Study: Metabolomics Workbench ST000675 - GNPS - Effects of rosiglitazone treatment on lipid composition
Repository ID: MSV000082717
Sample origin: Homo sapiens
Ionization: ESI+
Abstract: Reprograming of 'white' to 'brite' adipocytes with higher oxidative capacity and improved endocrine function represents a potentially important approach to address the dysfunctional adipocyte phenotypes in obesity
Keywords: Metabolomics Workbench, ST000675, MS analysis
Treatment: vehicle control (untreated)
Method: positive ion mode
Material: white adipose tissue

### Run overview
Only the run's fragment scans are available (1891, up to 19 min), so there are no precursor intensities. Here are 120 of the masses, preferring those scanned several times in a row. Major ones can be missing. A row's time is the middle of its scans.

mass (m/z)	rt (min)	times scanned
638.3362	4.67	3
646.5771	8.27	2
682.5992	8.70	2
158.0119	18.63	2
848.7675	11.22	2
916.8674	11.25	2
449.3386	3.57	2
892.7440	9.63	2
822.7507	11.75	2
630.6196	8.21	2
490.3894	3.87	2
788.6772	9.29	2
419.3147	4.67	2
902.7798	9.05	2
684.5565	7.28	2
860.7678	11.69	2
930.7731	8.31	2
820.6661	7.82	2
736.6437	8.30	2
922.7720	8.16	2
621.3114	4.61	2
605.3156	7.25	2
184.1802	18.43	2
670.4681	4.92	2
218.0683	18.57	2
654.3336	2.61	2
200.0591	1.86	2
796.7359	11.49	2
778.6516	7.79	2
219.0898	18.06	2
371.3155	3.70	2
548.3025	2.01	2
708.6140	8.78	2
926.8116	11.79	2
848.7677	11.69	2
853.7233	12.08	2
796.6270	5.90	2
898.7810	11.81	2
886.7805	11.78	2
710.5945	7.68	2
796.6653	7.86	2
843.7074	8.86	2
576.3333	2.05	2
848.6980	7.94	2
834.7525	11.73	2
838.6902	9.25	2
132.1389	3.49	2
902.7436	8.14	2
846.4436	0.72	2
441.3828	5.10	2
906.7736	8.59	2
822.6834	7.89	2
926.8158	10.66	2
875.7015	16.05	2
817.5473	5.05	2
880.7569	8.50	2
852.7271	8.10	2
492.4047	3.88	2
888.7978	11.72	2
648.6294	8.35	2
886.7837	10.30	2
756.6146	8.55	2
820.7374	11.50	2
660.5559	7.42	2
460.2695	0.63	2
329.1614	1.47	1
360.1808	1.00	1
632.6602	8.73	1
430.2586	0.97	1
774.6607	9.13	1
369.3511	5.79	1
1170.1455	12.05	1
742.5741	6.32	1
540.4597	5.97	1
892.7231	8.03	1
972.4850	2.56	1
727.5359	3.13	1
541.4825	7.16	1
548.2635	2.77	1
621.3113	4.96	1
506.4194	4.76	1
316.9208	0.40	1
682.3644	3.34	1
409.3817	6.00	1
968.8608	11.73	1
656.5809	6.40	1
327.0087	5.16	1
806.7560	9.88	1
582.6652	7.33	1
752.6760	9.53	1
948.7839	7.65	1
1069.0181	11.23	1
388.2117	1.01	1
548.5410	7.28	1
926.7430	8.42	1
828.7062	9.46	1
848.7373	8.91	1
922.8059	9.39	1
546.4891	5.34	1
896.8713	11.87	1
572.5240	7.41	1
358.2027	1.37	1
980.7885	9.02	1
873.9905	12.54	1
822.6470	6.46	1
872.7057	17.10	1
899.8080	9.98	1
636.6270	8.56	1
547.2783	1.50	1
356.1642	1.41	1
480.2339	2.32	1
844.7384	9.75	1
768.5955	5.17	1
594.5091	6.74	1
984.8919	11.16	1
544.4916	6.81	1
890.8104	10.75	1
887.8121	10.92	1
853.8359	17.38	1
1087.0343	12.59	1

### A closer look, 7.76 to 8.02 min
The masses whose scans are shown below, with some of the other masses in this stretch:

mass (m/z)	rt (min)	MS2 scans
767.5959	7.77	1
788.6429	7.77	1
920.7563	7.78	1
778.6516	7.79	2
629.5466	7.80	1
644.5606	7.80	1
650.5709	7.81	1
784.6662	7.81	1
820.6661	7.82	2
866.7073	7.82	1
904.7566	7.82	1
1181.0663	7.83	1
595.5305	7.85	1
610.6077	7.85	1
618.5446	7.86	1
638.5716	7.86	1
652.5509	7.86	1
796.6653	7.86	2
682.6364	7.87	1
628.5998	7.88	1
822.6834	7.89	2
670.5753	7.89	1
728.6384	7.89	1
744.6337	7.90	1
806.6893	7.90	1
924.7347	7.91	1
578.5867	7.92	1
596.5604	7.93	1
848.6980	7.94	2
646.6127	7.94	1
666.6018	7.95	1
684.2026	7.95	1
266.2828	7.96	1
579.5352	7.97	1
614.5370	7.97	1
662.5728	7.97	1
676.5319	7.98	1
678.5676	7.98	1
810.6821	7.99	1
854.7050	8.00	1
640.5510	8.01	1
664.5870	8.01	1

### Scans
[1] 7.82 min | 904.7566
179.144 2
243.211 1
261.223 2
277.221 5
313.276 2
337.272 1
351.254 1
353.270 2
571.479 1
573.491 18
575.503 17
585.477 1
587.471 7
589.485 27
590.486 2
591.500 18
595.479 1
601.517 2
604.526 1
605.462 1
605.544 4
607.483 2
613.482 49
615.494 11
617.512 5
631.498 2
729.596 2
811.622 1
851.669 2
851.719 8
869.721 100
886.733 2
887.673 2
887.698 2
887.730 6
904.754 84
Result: Ion formula probably C55H102NO8+.
Peaks:
m/z 573.491 C37H65O4+
m/z 575.503 C37H67O4+
m/z 587.471 C37H63O5+
m/z 589.485 C37H65O5+
m/z 591.500 C37H67O5+
m/z 615.494 C39H67O5+
m/z 617.512 C39H69O5+
m/z 851.719 C55H95O6+ loss of 2 H2O + NH3
m/z 869.721 C55H97O7+ loss of H2O + NH3
m/z 887.730 C55H99O8+ loss of NH3
m/z 904.754 C55H102NO8+ (precursor)

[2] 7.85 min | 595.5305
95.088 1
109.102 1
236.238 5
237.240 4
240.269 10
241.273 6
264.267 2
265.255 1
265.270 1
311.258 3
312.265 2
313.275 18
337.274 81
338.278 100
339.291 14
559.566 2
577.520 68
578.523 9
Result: Ion formula C37H71O5+; adduct and structure open. (p = 1.00). Class: Glycerolipids.
Peaks:
m/z 313.275 C19H37O3+
m/z 337.274 C21H37O3+
m/z 339.291 C21H39O3+
m/z 577.520 C37H69O4+ loss of H2O

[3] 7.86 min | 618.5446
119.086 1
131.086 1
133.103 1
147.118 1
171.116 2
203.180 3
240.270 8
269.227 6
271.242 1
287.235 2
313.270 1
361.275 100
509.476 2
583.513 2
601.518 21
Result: Ion formula probably C39H72NO4+.
Peaks:
m/z 240.270 C16H34N+
m/z 269.227 C20H29+
m/z 361.275 C23H37O3+
m/z 601.518 C39H69O4+ loss of NH3

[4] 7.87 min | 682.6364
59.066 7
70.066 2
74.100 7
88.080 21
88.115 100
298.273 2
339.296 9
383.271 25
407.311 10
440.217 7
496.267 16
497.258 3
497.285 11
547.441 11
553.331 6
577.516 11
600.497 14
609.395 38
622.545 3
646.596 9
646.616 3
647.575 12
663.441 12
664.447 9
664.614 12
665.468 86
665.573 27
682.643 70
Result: Ion formula probably C42H84NO5+. A better scan would help confirm this.

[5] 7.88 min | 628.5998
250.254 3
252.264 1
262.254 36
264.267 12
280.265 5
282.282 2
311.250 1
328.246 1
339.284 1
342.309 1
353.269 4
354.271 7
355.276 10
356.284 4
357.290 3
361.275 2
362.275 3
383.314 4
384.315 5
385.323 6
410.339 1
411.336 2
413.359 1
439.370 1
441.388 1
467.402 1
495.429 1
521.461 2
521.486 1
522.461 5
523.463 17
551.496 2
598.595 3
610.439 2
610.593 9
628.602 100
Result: Ion formula probably C42H78NO2+.

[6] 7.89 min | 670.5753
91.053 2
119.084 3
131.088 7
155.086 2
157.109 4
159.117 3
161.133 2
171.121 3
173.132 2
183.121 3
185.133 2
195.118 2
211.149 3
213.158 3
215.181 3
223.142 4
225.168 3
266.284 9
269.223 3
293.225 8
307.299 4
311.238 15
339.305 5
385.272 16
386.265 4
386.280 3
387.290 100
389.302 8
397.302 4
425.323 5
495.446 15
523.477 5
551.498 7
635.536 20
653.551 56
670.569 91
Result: Losses from the precursor: NH3 to 653.551, H2O + NH3 to 635.536. Tentative formulas, best first: C38H76N3O6+, score 0.15. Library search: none.

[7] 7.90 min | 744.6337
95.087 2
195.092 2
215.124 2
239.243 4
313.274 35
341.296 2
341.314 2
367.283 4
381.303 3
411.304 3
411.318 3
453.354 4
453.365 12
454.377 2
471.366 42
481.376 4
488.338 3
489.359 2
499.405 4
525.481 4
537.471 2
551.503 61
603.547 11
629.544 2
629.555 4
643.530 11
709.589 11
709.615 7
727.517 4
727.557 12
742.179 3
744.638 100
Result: Tentatively CCCCCCCCCCCCCCCC(=O)OC(CO)COCC(COC(=O)CCCC)OC(=O)CCCCCCCCCCCCCCC or a related isomer (C43H82O8, [M+NH4]+). (p = 0.51). Class: Glycerolipids.
Peaks:
m/z 313.274 C19H37O3+
m/z 367.283 C22H39O4+
m/z 381.303 C23H41O4+
m/z 471.366 C27H51O6+
m/z 481.376 C25H53O8+
m/z 551.503 C35H67O4+ loss of C8H19NO4
m/z 629.555 C41H73O4+
m/z 744.638 C43H86NO8+ (precursor)

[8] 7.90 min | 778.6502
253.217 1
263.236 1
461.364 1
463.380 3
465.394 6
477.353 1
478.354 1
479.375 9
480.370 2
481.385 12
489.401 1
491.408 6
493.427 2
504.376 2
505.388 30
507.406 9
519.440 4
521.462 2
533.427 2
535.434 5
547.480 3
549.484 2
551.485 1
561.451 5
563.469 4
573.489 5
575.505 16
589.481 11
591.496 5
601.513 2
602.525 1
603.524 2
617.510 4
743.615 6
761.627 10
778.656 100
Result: Ion formula probably C47H88NO7+.
Peaks:
m/z 463.380 C29H51O4+
m/z 465.394 C29H53O4+
m/z 478.354 C28H48NO5+
m/z 479.375 C29H51O5+
m/z 480.370 C28H50NO5+
m/z 481.385 C29H53O5+
m/z 491.408 C31H55O4+
m/z 493.427 C31H57O4+
m/z 505.388 C31H53O5+
m/z 507.406 C31H55O5+
m/z 519.440 C33H59O4+
m/z 521.462 C33H61O4+
m/z 535.434 C33H59O5+
m/z 549.484 C35H65O4+
m/z 561.451 C35H61O5+
m/z 563.469 C35H63O5+
m/z 573.489 C37H65O4+
m/z 575.505 C37H67O4+
m/z 589.481 C37H65O5+ loss of C10H23NO2
m/z 591.496 C37H67O5+ loss of C10H21NO2
m/z 603.524 C35H71O7+ loss of C12H17N
m/z 617.510 C39H69O5+ loss of C8H19NO2
m/z 743.615 C47H83O6+ loss of H2O + NH3
m/z 761.627 C47H85O7+ loss of NH3
m/z 778.656 C47H88NO7+ (precursor)

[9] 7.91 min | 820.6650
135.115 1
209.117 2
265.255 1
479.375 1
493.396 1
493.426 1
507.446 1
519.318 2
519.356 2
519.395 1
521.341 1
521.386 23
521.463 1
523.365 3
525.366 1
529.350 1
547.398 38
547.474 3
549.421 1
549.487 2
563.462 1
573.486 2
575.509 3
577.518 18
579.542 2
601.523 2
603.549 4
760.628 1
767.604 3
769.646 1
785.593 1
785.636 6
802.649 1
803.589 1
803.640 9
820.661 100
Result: Ion formula probably C49H90NO8+.
Peaks:
m/z 209.117 C12H17O3+
m/z 521.386 C31H53O6+
m/z 523.365 C30H51O7+
m/z 547.398 C33H55O6+
m/z 547.474 C35H63O4+
m/z 549.487 C35H65O4+
m/z 573.486 C37H65O4+
m/z 575.509 C37H67O4+
m/z 577.518 C37H69O4+
m/z 579.542 C37H71O4+
m/z 601.523 C39H69O4+
m/z 785.636 C49H85O7+ loss of H2O + NH3
m/z 803.640 C49H87O8+ loss of NH3
m/z 820.661 C49H90NO8+ (precursor)

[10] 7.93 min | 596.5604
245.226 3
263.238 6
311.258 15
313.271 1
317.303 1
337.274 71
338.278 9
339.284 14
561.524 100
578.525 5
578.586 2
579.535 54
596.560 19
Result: Ion formula probably C37H74NO4+.
Peaks:
m/z 263.238 C18H31O+
m/z 311.258 C19H35O3+
m/z 561.524 C37H69O3+ loss of H2O + NH3
m/z 579.535 C37H71O4+ loss of NH3
m/z 596.560 C37H74NO4+ (precursor)

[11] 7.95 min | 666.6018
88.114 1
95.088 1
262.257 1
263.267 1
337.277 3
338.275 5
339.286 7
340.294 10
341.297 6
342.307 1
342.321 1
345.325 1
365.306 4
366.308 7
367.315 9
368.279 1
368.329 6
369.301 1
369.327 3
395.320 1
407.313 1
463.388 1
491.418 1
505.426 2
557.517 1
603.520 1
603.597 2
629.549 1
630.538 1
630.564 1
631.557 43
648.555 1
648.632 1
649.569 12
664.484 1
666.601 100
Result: Ion formula C41H80NO5+; adduct and structure open.

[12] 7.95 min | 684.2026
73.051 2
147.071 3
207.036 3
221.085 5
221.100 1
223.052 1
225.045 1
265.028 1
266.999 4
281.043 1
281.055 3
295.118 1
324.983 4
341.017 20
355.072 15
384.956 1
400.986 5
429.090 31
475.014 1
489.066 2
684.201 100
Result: Likely siloxane background ion. (p = 0.95)

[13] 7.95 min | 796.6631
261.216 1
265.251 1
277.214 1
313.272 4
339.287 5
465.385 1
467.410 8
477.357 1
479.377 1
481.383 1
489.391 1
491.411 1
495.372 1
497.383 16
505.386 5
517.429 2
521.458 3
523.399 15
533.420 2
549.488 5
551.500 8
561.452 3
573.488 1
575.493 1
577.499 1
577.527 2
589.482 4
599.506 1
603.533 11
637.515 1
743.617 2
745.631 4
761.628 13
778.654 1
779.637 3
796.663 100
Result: Ion formula probably C47H90NO8+. This ion alone may not settle the call. (p = 0.72).
Peaks:
m/z 265.251 C18H33O+
m/z 277.214 C18H29O2+
m/z 313.272 C19H37O3+
m/z 339.287 C21H39O3+
m/z 467.410 C29H55O4+
m/z 479.377 C29H51O5+
m/z 491.411 C31H55O4+
m/z 495.372 C29H51O6+
m/z 497.383 C29H53O6+
m/z 521.458 C33H61O4+
m/z 523.399 C31H55O6+
m/z 549.488 C35H65O4+
m/z 551.500 C35H67O4+
m/z 575.493 C33H67O7+
m/z 577.499 C33H69O7+
m/z 603.533 C39H71O4+ loss of C8H19NO4
m/z 743.617 C47H83O6+ loss of 2 H2O + NH3
m/z 761.628 C47H85O7+ loss of H2O + NH3
m/z 778.654 C47H88NO7+ loss of H2O
m/z 779.637 C47H87O8+ loss of NH3
m/z 796.663 C47H90NO8+ (precursor)

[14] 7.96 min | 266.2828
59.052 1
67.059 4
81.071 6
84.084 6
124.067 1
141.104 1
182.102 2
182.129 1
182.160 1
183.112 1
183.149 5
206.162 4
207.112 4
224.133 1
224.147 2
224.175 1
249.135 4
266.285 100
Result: Ion formula C18H36N+; adduct and structure open. Possibly formed in the source.

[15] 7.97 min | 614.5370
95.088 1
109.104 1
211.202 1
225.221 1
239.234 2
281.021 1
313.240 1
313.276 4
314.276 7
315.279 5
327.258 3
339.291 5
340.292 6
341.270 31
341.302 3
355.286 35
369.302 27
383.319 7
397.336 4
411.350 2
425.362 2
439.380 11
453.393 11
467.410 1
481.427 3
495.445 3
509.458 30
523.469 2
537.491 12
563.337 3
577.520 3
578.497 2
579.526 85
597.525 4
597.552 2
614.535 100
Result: Ion formula C36H72NO6+; adduct and structure open. (p = 0.94). Class: Glycerolipids.
Peaks:
m/z 313.276 C19H37O3+
m/z 339.291 C21H39O3+
m/z 341.270 C20H37O4+
m/z 355.286 C21H39O4+
m/z 369.302 C22H41O4+
m/z 383.319 C23H43O4+
m/z 397.336 C24H45O4+
m/z 439.380 C27H51O4+ loss of C9H21NO2
m/z 453.393 C28H53O4+ loss of C8H19NO2
m/z 509.458 C32H61O4+ loss of C4H11NO2
m/z 537.491 C34H65O4+ loss of C2H7NO2
m/z 614.535 C36H72NO6+ (precursor)

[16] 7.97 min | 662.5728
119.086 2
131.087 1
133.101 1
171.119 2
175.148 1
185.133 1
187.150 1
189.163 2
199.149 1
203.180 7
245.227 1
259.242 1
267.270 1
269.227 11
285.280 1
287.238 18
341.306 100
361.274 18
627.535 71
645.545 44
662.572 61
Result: Level 3: DG 18:0_20:4 | C41H72O5 | [M+NH4]+.
Peaks:
m/z 203.180 C15H23+
m/z 269.227 C20H29+
m/z 287.238 C20H31O+
m/z 341.306 C21H41O3+
m/z 361.274 C23H37O3+
m/z 627.535 C41H71O4+ loss of H2O + NH3
m/z 645.545 C41H73O5+ loss of NH3
m/z 662.572 C41H76NO5+ (precursor)

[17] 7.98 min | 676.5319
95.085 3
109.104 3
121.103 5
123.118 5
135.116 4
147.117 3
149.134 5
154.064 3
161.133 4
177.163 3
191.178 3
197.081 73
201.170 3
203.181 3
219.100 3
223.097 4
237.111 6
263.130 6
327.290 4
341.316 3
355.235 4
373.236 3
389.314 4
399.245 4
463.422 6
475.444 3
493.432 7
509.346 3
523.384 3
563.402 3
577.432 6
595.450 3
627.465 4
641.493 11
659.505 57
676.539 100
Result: Losses from the precursor: NH3 to 659.505, H2O + NH3 to 641.493. Low-mass fragments fit 161.133 C12H17+, 149.134 C11H17+, 123.118 C9H15+. No formula scored well. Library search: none.

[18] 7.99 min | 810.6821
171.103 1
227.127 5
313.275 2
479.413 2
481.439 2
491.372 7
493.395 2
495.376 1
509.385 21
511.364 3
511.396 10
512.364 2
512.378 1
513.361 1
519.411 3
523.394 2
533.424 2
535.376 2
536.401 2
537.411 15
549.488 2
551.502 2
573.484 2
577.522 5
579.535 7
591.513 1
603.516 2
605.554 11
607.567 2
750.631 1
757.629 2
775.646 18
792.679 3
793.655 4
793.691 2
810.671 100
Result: Ion C48H92NO8+, likely [M+H]+ of C48H91NO8; structure open. (p = 0.88). Class: Sphingolipids. A better scan would help confirm this.
Peaks:
m/z 171.103 C9H15O3+
m/z 227.127 C12H19O4+
m/z 313.275 C19H37O3+
m/z 479.413 C30H55O4+
m/z 509.385 C30H53O6+
m/z 511.364 C29H51O7+
m/z 511.396 C30H55O6+
m/z 512.364 C28H50NO7+
m/z 537.411 C32H57O6+
m/z 549.488 C35H65O4+
m/z 551.502 C35H67O4+
m/z 577.522 C37H69O4+
m/z 579.535 C37H71O4+
m/z 603.516 C35H71O7+
m/z 605.554 C39H73O4+
m/z 607.567 C39H75O4+
m/z 750.631 C45H84NO7+ loss of C3H8O
m/z 757.629 C48H85O6+ loss of 2 H2O + NH3
m/z 775.646 C48H87O7+ loss of H2O + NH3
m/z 792.679 C48H90NO7+ loss of H2O
m/z 793.655 C48H89O8+ loss of NH3

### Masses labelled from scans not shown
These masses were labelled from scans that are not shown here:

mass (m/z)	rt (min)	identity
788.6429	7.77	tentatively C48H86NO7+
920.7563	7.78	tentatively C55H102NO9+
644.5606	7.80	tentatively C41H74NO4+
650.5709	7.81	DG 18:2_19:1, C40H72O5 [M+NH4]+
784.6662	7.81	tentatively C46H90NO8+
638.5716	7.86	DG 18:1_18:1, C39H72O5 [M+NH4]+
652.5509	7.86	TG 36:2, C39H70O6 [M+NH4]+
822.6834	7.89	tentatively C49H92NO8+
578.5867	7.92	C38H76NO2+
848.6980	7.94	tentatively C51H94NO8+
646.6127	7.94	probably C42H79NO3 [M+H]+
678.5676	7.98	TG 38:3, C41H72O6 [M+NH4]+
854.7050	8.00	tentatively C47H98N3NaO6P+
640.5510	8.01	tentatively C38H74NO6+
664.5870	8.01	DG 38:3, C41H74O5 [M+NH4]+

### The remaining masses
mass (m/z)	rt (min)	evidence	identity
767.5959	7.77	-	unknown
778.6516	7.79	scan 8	tentatively C47H88NO7+
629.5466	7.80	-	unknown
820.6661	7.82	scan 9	tentatively C49H90NO8+
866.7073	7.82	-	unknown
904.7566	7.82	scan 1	tentatively C55H102NO8+
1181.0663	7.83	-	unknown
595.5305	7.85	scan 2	C37H71O5+
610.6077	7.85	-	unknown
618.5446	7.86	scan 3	tentatively C39H72NO4+
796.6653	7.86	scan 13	tentatively C47H90NO8+
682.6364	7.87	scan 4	tentatively C42H84NO5+
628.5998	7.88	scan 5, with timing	probably [M+H-H2O]+ of the molecule that gives 646.6127 (C42H79NO3)
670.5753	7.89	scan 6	unknown
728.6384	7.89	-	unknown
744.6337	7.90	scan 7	tentatively CCCCCCCCCCCCCCCC(=O)OC(CO)COCC(COC(=O)CCCC)OC(=O)CCCCCCCCCCCCCCC or an isomer, C43H82O8 [M+NH4]+
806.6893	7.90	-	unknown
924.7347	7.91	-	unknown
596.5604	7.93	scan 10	tentatively C37H74NO4+
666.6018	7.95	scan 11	probably C41H80NO5+
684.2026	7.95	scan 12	probably a siloxane background ion
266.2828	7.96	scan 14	probably C18H36N+
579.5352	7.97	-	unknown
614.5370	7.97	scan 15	C36H72NO6+
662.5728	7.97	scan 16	DG 18:0_20:4, C41H72O5 [M+NH4]+
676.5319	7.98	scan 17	unknown
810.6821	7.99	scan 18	probably C48H91NO8 [M+H]+

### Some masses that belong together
- At 7.94 min, 2 masses probably come from one molecule, C42H79NO3: 646.6127 [M+H]+ and 628.5998 [M+H-H2O]+.